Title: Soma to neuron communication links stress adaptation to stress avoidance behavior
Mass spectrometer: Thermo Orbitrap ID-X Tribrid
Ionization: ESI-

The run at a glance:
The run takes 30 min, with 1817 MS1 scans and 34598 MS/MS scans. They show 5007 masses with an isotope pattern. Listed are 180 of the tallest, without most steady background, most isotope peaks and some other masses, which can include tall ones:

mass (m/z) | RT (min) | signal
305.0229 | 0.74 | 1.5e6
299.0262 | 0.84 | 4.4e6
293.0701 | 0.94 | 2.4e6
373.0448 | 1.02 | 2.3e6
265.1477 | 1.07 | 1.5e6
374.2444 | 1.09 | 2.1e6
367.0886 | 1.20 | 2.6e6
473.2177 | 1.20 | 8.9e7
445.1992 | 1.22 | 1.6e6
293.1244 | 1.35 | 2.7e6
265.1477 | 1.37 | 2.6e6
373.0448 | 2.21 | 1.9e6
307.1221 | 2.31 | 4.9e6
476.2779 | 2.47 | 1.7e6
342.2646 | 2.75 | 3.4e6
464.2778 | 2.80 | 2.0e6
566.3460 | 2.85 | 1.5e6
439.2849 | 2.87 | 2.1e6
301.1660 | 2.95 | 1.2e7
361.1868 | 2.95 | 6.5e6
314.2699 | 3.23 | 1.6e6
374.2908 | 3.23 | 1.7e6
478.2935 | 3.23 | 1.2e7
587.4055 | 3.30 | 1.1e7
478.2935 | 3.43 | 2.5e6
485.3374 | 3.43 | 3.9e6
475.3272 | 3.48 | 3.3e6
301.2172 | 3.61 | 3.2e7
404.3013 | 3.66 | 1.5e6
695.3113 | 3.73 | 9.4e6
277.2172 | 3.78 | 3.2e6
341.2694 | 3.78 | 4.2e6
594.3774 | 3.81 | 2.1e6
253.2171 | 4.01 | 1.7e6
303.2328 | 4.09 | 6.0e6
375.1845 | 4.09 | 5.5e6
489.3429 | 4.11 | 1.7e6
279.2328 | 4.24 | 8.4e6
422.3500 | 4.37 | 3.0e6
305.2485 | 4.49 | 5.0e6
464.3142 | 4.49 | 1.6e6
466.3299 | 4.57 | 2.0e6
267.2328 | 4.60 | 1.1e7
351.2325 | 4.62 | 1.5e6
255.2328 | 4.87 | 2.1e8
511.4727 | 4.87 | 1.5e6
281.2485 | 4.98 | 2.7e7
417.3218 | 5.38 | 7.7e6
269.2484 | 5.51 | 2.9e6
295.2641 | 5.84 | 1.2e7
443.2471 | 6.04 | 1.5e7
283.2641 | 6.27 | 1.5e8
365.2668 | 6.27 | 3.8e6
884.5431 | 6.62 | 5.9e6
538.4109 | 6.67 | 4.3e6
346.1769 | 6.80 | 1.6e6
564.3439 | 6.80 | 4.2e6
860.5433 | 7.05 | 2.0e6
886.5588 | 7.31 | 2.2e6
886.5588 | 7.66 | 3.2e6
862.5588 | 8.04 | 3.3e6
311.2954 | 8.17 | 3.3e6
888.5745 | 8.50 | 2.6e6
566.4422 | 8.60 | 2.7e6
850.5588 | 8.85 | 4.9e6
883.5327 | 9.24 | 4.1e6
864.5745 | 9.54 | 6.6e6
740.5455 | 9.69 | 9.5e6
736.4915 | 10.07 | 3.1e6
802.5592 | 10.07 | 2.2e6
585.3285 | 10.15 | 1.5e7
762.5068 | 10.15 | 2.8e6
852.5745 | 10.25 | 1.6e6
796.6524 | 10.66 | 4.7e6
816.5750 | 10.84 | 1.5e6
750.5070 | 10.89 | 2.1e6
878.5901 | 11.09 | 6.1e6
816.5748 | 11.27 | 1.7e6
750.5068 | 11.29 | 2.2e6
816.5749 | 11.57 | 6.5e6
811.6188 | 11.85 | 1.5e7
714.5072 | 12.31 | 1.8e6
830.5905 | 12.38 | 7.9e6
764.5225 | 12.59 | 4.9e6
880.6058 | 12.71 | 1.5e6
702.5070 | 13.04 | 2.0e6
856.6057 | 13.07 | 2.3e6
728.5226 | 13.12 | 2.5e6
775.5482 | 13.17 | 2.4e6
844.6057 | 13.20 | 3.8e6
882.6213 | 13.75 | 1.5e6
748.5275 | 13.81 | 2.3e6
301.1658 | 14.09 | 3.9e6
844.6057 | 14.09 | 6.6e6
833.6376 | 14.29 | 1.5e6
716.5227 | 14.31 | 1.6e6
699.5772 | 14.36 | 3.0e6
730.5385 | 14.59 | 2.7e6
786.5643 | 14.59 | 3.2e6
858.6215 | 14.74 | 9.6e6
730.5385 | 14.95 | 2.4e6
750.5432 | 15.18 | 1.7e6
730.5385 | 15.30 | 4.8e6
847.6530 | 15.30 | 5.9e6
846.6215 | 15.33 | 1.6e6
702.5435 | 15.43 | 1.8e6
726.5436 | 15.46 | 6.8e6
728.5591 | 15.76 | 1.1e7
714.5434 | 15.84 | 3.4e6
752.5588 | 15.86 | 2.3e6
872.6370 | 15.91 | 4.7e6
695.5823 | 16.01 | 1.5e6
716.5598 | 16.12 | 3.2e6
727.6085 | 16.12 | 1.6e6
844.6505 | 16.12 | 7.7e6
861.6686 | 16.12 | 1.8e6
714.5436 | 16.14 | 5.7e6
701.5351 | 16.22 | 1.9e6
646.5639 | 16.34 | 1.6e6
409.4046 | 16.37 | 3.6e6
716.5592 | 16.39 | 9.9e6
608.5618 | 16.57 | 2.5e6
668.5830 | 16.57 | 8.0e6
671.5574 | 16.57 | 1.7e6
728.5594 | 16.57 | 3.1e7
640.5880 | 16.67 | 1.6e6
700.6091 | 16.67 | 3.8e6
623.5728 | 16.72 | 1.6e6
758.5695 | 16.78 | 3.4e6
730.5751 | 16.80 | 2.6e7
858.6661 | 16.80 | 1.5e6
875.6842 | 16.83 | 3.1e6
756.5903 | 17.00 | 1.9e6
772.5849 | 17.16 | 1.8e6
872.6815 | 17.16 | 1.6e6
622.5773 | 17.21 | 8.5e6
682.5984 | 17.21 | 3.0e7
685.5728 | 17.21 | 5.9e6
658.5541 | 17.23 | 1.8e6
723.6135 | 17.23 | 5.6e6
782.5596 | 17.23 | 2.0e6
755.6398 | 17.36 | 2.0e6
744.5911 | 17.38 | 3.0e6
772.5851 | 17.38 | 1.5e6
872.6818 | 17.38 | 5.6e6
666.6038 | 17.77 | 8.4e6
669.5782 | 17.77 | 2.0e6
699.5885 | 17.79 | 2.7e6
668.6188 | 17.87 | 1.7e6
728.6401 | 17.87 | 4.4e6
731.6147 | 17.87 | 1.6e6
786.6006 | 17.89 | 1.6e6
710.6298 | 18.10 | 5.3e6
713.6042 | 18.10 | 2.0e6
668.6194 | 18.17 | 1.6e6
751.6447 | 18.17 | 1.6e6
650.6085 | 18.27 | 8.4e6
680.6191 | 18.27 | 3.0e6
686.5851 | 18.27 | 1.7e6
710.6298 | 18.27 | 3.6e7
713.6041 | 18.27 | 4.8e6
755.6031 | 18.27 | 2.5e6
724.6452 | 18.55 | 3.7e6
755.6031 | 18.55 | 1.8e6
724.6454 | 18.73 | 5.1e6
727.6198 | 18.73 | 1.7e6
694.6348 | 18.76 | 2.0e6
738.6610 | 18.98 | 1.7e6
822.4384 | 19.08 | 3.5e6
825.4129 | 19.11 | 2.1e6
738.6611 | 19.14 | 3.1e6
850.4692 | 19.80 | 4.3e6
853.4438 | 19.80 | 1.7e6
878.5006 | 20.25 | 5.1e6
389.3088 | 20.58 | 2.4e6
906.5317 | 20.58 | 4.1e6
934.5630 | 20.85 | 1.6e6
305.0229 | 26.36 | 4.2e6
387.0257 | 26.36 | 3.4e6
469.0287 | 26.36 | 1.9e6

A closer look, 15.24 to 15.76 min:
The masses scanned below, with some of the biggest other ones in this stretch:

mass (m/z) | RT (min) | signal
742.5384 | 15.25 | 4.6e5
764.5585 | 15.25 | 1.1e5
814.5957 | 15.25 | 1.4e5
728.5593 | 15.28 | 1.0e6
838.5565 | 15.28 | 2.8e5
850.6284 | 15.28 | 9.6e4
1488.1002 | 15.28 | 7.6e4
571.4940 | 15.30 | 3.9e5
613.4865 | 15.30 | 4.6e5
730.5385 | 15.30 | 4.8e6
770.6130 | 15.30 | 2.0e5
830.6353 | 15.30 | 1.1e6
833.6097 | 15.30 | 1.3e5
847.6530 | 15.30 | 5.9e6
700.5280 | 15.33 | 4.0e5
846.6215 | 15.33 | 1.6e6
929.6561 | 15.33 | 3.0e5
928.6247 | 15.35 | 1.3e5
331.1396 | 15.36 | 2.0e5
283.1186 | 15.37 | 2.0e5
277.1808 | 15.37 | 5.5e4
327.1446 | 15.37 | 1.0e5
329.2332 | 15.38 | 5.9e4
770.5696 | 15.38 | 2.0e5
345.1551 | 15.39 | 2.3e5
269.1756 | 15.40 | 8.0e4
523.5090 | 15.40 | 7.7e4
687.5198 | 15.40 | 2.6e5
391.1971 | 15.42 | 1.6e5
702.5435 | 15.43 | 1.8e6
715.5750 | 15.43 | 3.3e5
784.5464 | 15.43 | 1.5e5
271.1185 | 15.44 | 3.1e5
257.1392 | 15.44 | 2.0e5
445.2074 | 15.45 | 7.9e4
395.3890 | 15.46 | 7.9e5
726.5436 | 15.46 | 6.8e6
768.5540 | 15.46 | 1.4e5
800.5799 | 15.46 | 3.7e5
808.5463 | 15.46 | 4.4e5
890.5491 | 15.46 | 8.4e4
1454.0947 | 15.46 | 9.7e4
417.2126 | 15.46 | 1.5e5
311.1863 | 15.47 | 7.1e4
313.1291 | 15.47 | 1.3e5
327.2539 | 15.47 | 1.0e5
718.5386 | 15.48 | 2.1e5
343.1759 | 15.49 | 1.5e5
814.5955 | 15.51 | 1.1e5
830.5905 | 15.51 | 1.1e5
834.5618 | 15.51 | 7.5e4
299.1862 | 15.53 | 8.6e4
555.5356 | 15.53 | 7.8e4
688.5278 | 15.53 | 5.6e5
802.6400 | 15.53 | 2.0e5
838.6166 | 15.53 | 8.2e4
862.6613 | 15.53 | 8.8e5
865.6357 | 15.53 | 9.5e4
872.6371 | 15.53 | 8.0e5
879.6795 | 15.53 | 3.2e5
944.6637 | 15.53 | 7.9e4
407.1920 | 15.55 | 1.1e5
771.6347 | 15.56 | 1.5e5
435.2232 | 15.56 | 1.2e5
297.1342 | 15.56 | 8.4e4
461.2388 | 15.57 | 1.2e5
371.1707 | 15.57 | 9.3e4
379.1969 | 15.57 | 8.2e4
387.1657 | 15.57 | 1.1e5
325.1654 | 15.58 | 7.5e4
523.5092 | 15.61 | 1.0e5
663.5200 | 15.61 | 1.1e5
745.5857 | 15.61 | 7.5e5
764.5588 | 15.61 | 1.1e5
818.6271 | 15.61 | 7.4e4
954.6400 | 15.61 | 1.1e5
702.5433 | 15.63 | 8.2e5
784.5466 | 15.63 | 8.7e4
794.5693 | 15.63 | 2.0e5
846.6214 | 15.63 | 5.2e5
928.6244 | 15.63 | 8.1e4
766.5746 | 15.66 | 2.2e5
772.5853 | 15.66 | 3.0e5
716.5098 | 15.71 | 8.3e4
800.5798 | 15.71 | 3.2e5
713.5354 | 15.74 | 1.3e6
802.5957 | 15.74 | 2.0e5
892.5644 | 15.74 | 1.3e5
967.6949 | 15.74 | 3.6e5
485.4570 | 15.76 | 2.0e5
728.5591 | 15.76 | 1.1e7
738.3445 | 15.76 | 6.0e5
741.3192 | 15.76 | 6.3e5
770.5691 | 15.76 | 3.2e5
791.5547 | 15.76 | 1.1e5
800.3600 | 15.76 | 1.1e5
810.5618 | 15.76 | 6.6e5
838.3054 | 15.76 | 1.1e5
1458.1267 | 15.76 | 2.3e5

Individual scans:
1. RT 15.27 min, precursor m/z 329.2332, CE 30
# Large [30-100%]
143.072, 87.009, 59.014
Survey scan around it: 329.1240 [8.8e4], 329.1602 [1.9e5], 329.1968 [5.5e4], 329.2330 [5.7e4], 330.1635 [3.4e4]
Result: Best ion formula, uncertain: C18H33O5-. The spectrum may be mixed.
Peak assignments: 59.014: C2H3O2- | 87.009: C3H3O3- | 143.072: C7H11O3-

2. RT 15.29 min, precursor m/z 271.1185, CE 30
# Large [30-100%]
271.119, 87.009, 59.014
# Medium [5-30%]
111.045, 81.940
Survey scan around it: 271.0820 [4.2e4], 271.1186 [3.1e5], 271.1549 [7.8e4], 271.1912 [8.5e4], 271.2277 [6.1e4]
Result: Composition C13H19O6-; not identified further.
Peak assignments: 59.014: C2H3O2- | 87.009: C3H3O3- | 111.045: C6H7O2- | 271.119: C13H19O6- (precursor)

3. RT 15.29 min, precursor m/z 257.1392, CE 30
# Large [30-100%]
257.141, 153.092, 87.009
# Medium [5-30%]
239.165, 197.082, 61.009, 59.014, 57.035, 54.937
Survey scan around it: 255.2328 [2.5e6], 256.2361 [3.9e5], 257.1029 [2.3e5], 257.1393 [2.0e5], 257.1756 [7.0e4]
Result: Composition C13H21O5-; not identified further.
Peak assignments: 57.035: C3H5O- | 59.014: C2H3O2- | 87.009: C3H3O3- | 153.092: C9H13O2- | 197.082: C10H13O4- (C3H8O lost) | 257.141: C13H21O5- (precursor)

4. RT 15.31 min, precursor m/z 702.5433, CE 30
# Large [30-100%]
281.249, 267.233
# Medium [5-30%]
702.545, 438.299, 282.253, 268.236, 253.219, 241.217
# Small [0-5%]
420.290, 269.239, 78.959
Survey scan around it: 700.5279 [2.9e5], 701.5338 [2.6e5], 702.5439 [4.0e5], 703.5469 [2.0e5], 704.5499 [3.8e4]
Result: Composition C39H77NO7P-; not identified further. Likely class: Glycerophospholipids.
Peak assignments: 241.217: C15H29O2- | 267.233: C17H31O2- | 281.249: C18H33O2- | 438.299: C21H45NO6P- | 702.545: C39H77NO7P- (precursor)

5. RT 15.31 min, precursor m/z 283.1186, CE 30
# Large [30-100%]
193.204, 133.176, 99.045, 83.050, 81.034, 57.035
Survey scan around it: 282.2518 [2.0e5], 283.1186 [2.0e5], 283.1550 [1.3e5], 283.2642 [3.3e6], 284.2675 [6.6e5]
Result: Composition C14H19O6-; not identified further.
Ranked candidates for C14H20O6 [M-H]-: Clonostachydiol, CC1CCC(O)C=CC(=O)OC(C)C(O)C=CC(=O)O1 (0.18) | 10-epi-colletodiol, CC1CC=CC(=O)OC(C)CC(O)C(O)C=CC(=O)O1 (0.04) | not listed (0.78)
Peak assignments: 57.035: C3H5O- | 81.034: C5H5O- | 83.050: C5H7O- | 99.045: C5H7O2-

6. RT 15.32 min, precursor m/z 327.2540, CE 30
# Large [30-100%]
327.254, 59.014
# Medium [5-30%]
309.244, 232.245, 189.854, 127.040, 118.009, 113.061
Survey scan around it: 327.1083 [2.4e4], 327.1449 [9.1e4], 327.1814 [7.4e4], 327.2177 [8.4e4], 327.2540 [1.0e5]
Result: Composition C19H35O4-; not identified further.
Peak assignments: 59.014: C2H3O2- | 113.061: C6H9O2- | 127.040: C6H7O3- | 309.244: C19H33O3- (H2O lost) | 327.254: C19H35O4- (precursor)

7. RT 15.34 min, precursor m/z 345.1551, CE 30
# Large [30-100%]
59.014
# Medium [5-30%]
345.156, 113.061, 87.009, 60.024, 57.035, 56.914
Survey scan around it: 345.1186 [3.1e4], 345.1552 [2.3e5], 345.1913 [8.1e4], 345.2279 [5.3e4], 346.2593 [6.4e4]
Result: Composition C16H25O8-; not identified further.
Peak assignments: 57.035: C3H5O- | 59.014: C2H3O2- | 87.009: C3H3O3- | 113.061: C6H9O2- | 345.156: C16H25O8- (precursor)

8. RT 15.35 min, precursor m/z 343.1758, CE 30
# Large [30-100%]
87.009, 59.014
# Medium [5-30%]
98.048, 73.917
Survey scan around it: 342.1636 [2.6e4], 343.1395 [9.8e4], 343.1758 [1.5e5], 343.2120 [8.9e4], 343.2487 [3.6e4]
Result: Composition C17H27O7-; not identified further.
Peak assignments: 59.014: C2H3O2- | 87.009: C3H3O3-

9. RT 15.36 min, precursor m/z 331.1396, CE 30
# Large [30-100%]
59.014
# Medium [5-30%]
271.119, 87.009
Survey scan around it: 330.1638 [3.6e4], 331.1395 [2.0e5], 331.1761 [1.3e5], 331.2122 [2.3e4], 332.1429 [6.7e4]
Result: Composition C15H23O8-; not identified further.
Peak assignments: 59.014: C2H3O2- | 87.009: C3H3O3- | 271.119: C13H19O6- (C2H4O2 lost)

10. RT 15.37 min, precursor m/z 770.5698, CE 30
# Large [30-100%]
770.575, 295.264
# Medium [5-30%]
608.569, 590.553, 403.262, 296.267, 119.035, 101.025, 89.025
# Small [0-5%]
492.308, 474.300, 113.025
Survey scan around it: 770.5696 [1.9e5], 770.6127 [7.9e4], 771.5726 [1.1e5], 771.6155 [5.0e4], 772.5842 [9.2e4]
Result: Best ion formula, uncertain: C43H81NO8P-. This spectrum alone may not be enough to confirm it.
Peak assignments: 89.025: C3H5O3- | 101.025: C4H5O3- | 113.025: C5H5O3- | 119.035: C4H7O4- | 295.264: C19H35O2- | 403.262: C21H40O5P- | 492.308: C24H47NO7P- | 590.553: C38H72NO3- | 770.575: C43H81NO8P- (precursor)

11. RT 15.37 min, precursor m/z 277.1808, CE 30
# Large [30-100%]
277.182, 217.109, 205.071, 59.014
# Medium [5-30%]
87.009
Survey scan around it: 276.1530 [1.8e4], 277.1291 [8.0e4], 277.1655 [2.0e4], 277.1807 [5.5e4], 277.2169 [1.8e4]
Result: Best ion formula, uncertain: C17H25O3-. The spectrum may be mixed.
Peak assignments: 59.014: C2H3O2- | 87.009: C3H3O3- | 277.182: C17H25O3- (precursor)

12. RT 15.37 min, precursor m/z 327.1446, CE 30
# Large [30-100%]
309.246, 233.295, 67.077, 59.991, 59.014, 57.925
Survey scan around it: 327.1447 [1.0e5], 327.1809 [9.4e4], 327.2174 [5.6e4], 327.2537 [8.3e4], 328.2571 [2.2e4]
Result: Best ion formula, uncertain: C16H23O7-. This scan alone may not settle the call. The spectrum may be mixed.

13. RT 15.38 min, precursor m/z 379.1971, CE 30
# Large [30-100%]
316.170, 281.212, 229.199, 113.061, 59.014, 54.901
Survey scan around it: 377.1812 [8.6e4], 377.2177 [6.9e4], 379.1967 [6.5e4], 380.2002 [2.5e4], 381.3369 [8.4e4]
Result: Best ion formula, uncertain: C17H31O9-. This scan alone may not settle the call. Some main peaks are unassigned, so the spectrum may be mixed.

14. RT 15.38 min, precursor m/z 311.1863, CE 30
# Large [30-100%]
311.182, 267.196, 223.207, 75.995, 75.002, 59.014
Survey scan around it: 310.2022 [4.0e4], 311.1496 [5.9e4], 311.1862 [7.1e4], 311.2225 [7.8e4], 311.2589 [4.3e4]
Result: Likely formula C17H28O5 ([M-H]-, ion C17H27O5-). This scan alone may not settle the call. The spectrum may be mixed.
Ranked candidates for C17H28O5 [M-H]-: COC(C)(C)CCCC(C)CC=C(C(=O)O)C(C)=CC(=O)O (0.42) | not listed (0.58)
Peak assignments: 59.014: C2H3O2- | 223.207: C15H27O- (C2O4 lost) | 267.196: C16H27O3- (CO2 lost)

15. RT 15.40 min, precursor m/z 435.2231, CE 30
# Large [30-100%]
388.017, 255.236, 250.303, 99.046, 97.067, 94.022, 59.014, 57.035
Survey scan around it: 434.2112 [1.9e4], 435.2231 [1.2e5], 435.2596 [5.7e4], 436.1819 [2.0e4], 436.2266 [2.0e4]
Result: Composition C20H35O10-; not identified further. This scan alone may not settle the call.
Peak assignments: 57.035: C3H5O- | 59.014: C2H3O2- | 97.067: C6H9O- | 99.046: C5H7O2-

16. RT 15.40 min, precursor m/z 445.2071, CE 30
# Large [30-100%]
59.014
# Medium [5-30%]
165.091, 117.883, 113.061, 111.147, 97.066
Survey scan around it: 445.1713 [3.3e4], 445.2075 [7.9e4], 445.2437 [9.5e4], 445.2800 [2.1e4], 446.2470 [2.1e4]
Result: Best ion formula, uncertain: C21H33O10-. The spectrum may be mixed.
Peak assignments: 59.014: C2H3O2- | 97.066: C6H9O- | 113.061: C6H9O2-

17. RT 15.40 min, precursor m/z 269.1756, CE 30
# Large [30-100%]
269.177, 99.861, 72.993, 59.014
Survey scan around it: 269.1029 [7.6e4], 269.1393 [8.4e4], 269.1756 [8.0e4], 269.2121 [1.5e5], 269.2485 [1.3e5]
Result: Best ion formula, uncertain: C15H25O4-. The spectrum may be mixed.
Peak assignments: 59.014: C2H3O2- | 72.993: C2HO3- | 269.177: C15H25O4- (precursor)

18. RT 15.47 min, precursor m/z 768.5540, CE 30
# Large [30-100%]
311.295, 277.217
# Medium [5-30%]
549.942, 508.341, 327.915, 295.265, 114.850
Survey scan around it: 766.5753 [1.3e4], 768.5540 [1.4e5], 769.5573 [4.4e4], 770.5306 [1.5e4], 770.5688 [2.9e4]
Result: Likely formula C43H80NO8P ([M-H]-, ion C43H79NO8P-). Likely class: Glycerophospholipids.
Peak assignments: 277.217: C18H29O2- | 311.295: C20H39O2- | 508.341: C25H51NO7P-

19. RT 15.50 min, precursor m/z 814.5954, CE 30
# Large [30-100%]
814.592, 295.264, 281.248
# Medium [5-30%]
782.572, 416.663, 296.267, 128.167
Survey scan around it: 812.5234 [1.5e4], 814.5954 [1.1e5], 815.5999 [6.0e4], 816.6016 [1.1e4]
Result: Tentatively the lipid PC O-36:3 (C44H84NO7P, [M+HCOO]-).
Peak assignments: 281.248: C18H33O2- | 295.264: C19H35O2- | 782.572: C44H81NO8P- (CH4O lost) | 814.592: C45H85NO9P- (precursor)

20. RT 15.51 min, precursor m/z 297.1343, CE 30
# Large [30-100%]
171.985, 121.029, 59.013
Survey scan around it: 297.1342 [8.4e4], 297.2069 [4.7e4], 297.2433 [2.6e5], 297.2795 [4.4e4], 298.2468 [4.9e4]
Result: Best ion formula, uncertain: C15H21O6-. This scan alone may not settle the call. The spectrum may be mixed.
Peak assignments: 59.013: C2H3O2- | 121.029: C7H5O2-

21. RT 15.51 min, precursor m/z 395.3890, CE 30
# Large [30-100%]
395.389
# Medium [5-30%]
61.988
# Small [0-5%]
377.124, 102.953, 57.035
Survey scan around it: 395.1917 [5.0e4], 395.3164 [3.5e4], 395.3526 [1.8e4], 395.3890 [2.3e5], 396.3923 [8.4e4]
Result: Best ion formula, uncertain: C26H51O2-. This scan alone may not settle the call.

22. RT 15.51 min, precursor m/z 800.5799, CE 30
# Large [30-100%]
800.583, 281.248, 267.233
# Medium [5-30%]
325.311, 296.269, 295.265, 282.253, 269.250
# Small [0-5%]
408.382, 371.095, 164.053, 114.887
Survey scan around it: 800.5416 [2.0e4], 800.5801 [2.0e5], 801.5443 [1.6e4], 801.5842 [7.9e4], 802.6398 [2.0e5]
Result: Likely formula C44H84NO9P ([M-H]-, ion C44H83NO9P-). Likely class: Glycerophospholipids. This scan alone may not settle the call.
Peak assignments: 267.233: C17H31O2- | 281.248: C18H33O2- | 295.265: C19H35O2- | 325.311: C21H41O2- | 800.583: C44H83NO9P- (precursor)

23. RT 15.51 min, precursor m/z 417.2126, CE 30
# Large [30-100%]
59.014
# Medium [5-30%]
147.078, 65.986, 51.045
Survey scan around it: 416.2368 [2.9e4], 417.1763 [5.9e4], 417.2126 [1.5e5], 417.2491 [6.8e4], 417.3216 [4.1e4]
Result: Composition C20H33O9-; not identified further. This scan alone may not settle the call. The spectrum may be mixed.
Peak assignments: 59.014: C2H3O2-

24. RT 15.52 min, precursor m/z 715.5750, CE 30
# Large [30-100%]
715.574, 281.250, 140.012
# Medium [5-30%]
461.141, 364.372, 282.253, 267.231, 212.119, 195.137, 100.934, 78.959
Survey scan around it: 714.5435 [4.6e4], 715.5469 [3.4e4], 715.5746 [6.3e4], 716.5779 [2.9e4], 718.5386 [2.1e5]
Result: Probably PE-Cer 38:1;O2, C40H81N2O6P, as [M-H]-.

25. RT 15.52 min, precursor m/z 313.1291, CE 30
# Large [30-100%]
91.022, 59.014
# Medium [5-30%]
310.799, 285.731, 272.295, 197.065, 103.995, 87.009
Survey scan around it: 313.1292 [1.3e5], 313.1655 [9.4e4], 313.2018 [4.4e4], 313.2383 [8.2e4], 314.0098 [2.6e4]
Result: Best ion formula, uncertain: C15H21O7-. This scan alone may not settle the call. The spectrum may be mixed.

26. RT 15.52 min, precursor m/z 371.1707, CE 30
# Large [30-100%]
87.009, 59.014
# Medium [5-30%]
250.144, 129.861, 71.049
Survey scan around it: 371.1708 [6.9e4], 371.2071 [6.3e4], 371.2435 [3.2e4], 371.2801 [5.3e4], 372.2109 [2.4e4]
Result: Best ion formula, uncertain: C18H27O8-. The spectrum may be mixed.
Peak assignments: 59.014: C2H3O2- | 71.049: C4H7O- | 87.009: C3H3O3-

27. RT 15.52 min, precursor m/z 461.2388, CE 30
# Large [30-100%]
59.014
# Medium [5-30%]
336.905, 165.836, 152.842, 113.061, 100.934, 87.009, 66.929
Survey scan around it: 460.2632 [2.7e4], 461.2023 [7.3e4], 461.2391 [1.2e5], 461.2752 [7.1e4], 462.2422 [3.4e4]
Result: Composition C22H37O10-; not identified further. This scan alone may not settle the call. The spectrum may be mixed.
Peak assignments: 59.014: C2H3O2- | 87.009: C3H3O3- | 113.061: C6H9O2-

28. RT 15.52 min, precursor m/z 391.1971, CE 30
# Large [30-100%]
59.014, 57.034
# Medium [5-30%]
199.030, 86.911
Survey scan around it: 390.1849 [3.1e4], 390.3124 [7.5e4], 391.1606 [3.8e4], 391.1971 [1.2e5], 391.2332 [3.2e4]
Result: Best ion formula, uncertain: C18H31O9-. This scan alone may not settle the call.
Peak assignments: 57.034: C3H5O- | 59.014: C2H3O2-

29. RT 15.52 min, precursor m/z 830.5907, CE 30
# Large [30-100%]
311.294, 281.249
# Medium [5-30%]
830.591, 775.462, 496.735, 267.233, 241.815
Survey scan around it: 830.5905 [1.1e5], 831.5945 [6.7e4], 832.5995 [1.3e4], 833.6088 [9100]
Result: Best ion formula, uncertain: C45H85NO10P-.
Peak assignments: 267.233: C17H31O2- | 281.249: C18H33O2- | 830.591: C45H85NO10P- (precursor)

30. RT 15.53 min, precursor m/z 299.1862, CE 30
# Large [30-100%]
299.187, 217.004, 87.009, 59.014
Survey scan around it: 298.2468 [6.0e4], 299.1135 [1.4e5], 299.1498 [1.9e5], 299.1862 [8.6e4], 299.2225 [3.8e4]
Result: Best ion formula, uncertain: C16H27O5-. The spectrum may be mixed.
Peak assignments: 59.014: C2H3O2- | 87.009: C3H3O3- | 299.187: C16H27O5- (precursor)

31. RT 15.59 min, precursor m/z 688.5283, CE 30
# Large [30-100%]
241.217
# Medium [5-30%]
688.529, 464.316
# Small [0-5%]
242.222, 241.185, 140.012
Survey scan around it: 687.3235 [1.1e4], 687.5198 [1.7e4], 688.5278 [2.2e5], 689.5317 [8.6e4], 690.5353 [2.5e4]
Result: Likely formula C38H76NO7P ([M-H]-, ion C38H75NO7P-). Likely class: Glycerophospholipids.
Peak assignments: 241.217: C15H29O2- | 688.529: C38H75NO7P- (precursor)

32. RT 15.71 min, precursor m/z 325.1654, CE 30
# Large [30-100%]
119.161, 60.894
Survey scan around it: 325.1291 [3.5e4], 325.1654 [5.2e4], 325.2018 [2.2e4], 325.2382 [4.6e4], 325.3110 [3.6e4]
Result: Best ion formula, uncertain: C17H25O6-. This ion alone may not settle the call. The spectrum may be mixed.

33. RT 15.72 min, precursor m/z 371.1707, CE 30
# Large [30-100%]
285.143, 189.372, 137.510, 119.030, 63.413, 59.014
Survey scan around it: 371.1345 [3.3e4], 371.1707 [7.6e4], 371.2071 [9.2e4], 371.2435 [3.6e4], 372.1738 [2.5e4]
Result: Best ion formula, uncertain: C18H27O8-. Some main peaks are unassigned, so the spectrum may be mixed. The spectrum may be mixed.

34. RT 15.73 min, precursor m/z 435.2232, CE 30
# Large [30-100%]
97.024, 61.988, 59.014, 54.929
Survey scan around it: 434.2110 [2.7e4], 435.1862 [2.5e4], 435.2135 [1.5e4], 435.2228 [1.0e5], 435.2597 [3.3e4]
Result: Best ion formula, uncertain: C20H35O10-. This scan alone may not settle the call. Some main peaks are unassigned, so the spectrum may be mixed.

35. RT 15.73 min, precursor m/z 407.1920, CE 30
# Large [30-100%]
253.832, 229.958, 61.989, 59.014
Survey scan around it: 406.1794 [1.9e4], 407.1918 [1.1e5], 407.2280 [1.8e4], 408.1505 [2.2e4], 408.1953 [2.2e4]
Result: Composition C18H31O10-; not identified further. This scan alone may not settle the call. Some main peaks are unassigned, so the spectrum may be mixed.

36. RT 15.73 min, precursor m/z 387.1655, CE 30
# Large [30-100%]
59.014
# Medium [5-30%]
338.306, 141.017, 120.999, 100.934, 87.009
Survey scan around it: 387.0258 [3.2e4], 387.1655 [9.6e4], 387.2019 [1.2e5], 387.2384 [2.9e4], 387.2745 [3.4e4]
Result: Best ion formula, uncertain: C18H27O9-. This scan alone may not settle the call. The spectrum may be mixed.
Peak assignments: 59.014: C2H3O2- | 87.009: C3H3O3-

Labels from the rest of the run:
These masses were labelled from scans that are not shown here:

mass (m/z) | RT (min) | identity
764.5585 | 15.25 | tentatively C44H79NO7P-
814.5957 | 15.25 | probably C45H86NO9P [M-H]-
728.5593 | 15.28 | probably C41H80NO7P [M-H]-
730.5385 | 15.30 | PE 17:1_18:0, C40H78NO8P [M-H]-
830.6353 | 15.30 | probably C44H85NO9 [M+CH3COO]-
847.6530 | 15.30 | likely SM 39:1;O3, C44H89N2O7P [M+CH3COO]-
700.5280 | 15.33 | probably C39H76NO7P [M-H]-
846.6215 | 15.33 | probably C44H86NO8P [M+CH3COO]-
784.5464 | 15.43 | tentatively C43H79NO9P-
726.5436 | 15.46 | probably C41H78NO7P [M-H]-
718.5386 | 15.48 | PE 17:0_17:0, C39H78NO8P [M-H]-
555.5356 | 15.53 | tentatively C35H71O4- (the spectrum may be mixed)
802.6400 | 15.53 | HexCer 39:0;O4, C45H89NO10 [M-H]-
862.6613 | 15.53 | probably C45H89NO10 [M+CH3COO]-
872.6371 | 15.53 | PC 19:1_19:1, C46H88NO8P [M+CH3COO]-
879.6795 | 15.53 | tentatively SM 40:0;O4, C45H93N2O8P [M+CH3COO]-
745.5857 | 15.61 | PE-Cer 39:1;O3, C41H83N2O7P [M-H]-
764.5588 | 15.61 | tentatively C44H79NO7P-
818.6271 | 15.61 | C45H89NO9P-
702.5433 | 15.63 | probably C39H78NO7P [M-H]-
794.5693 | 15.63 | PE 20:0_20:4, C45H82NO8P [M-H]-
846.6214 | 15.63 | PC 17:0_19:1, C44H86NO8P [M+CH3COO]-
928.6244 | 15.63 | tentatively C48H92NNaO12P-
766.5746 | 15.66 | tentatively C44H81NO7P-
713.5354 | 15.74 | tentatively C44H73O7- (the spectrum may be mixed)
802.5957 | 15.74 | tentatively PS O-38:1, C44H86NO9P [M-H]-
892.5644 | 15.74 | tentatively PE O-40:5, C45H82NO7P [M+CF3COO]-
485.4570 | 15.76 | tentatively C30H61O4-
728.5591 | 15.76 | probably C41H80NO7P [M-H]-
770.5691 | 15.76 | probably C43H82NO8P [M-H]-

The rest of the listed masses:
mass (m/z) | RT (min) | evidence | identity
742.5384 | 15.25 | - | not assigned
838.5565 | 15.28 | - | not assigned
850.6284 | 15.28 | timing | probably [M+NO3]- of the molecule that gives 847.6530 (likely SM 39:1;O3)
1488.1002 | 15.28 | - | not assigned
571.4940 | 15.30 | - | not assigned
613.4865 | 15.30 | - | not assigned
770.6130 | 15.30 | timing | probably [M-H]- of the molecule that gives 830.6353 (C44H85NO9)
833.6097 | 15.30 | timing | probably [M+NO3]- of the molecule that gives 830.6353 (C44H85NO9)
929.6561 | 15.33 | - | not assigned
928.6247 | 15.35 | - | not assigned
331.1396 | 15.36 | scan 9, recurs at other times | C15H23O8- (perhaps background, or a peak's tail)
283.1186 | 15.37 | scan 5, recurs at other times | C14H19O6- (perhaps background, or a peak's tail)
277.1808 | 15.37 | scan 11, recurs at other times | tentatively C17H25O3- (the spectrum may be mixed) (perhaps background, or a peak's tail)
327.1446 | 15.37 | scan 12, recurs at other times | tentatively C16H23O7- (the spectrum may be mixed) (perhaps background, or a peak's tail)
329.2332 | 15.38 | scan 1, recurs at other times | tentatively C18H33O5- (the spectrum may be mixed) (perhaps background, or a peak's tail)
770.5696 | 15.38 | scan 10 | tentatively C43H81NO8P-
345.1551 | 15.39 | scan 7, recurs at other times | C16H25O8- (perhaps background, or a peak's tail)
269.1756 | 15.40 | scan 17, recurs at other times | tentatively C15H25O4- (the spectrum may be mixed) (perhaps background, or a peak's tail)
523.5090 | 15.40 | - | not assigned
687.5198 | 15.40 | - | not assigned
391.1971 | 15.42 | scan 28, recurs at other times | tentatively C18H31O9- (perhaps background, or a peak's tail)
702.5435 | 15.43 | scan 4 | C39H77NO7P-
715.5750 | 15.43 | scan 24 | likely PE-Cer 38:1;O2, C40H81N2O6P [M-H]-
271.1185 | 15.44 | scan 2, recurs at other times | C13H19O6- (perhaps background, or a peak's tail)
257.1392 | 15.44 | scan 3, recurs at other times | C13H21O5- (perhaps background, or a peak's tail)
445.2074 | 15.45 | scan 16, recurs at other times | tentatively C21H33O10- (the spectrum may be mixed) (perhaps background, or a peak's tail)
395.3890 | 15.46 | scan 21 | tentatively C26H51O2-
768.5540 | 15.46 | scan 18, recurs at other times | probably C43H80NO8P [M-H]- (perhaps background, or a peak's tail)
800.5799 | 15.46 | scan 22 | probably C44H84NO9P [M-H]-
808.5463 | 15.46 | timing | probably [M-H+CH3COONa]- of the molecule that gives 726.5436 (C41H78NO7P)
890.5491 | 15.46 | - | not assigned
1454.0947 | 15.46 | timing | probably [2M-H]- of the molecule that gives 726.5436 (C41H78NO7P)
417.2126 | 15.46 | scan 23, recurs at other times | probably C20H33O9- (the spectrum may be mixed) (perhaps background, or a peak's tail)
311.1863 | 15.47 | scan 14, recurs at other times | probably C17H28O5 [M-H]- (the spectrum may be mixed) (perhaps background, or a peak's tail)
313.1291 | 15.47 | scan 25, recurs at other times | tentatively C15H21O7- (the spectrum may be mixed) (perhaps background, or a peak's tail)
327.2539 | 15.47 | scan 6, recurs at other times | C19H35O4- (perhaps background, or a peak's tail)
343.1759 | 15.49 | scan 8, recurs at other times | C17H27O7- (perhaps background, or a peak's tail)
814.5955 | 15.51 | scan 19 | tentatively PC O-36:3, C44H84NO7P [M+HCOO]-
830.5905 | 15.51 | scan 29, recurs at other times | tentatively C45H85NO10P- (perhaps background, or a peak's tail)
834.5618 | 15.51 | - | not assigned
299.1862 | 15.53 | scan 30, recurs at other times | tentatively C16H27O5- (the spectrum may be mixed) (perhaps background, or a peak's tail)
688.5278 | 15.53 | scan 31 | probably C38H76NO7P [M-H]-
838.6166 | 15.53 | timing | probably [M+Cl]- of the molecule that gives 802.6400 (HexCer 39:0;O4)
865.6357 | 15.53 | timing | probably [M+NO3]- of the molecule that gives 802.6400 (HexCer 39:0;O4)
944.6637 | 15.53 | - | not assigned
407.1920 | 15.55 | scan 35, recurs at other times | probably C18H31O10- (the spectrum may be mixed) (perhaps background, or a peak's tail)
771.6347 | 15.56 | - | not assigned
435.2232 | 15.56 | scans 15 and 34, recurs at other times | probably C20H35O10- (perhaps background, or a peak's tail)
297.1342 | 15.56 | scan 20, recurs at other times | tentatively C15H21O6- (the spectrum may be mixed) (perhaps background, or a peak's tail)
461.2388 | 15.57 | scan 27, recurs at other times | probably C22H37O10- (the spectrum may be mixed) (perhaps background, or a peak's tail)
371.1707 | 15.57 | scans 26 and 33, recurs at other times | tentatively C18H27O8- (the spectrum may be mixed) (perhaps background, or a peak's tail)
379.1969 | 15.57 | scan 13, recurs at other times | tentatively C17H31O9- (the spectrum may be mixed) (perhaps background, or a peak's tail)
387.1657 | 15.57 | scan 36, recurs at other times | tentatively C18H27O9- (the spectrum may be mixed) (perhaps background, or a peak's tail)
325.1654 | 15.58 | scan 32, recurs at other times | tentatively C17H25O6- (the spectrum may be mixed) (perhaps background, or a peak's tail)
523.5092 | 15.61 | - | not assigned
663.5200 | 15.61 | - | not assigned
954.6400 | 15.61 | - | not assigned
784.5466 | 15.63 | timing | probably [M-H+CH3COONa]- of the molecule that gives 702.5433 (C39H78NO7P)
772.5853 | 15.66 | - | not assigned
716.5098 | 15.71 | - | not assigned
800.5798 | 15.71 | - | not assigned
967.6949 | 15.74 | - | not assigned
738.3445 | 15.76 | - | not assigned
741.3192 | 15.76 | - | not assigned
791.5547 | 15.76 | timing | probably [M+NO3]- of the molecule that gives 728.5591 (C41H80NO7P)
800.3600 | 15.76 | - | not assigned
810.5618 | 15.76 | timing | probably [M-H+CH3COONa]- of the molecule that gives 728.5591 (C41H80NO7P)
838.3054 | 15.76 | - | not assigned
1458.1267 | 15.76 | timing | probably [2M-H]- of the molecule that gives 728.5591 (C41H80NO7P)

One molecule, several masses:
- At 15.30 min, 2 masses probably come from one molecule, likely SM 39:1;O3 (C44H89N2O7P): 847.6530 [M+CH3COO]- and 850.6284 [M+NO3]-.
- At 15.30 min, 3 masses probably come from one molecule, C44H85NO9: 830.6353 [M+CH3COO]-, 770.6130 [M-H]- and 833.6097 [M+NO3]-.
- At 15.46 min, 3 masses probably come from one molecule, C41H78NO7P: 726.5436 [M-H]-, 808.5463 [M-H+CH3COONa]- and 1454.0947 [2M-H]-.
- At 15.53 min, 3 masses probably come from one molecule, HexCer 39:0;O4 (C45H89NO10): 802.6400 [M-H]-, 838.6166 [M+Cl]- and 865.6357 [M+NO3]-.
- At 15.63 min, 2 masses probably come from one molecule, C39H78NO7P: 702.5433 [M-H]- and 784.5466 [M-H+CH3COONa]-.
- At 15.76 min, 4 masses probably come from one molecule, C41H80NO7P: 728.5591 [M-H]-, 791.5547 [M+NO3]-, 810.5618 [M-H+CH3COONa]- and 1458.1267 [2M-H]-.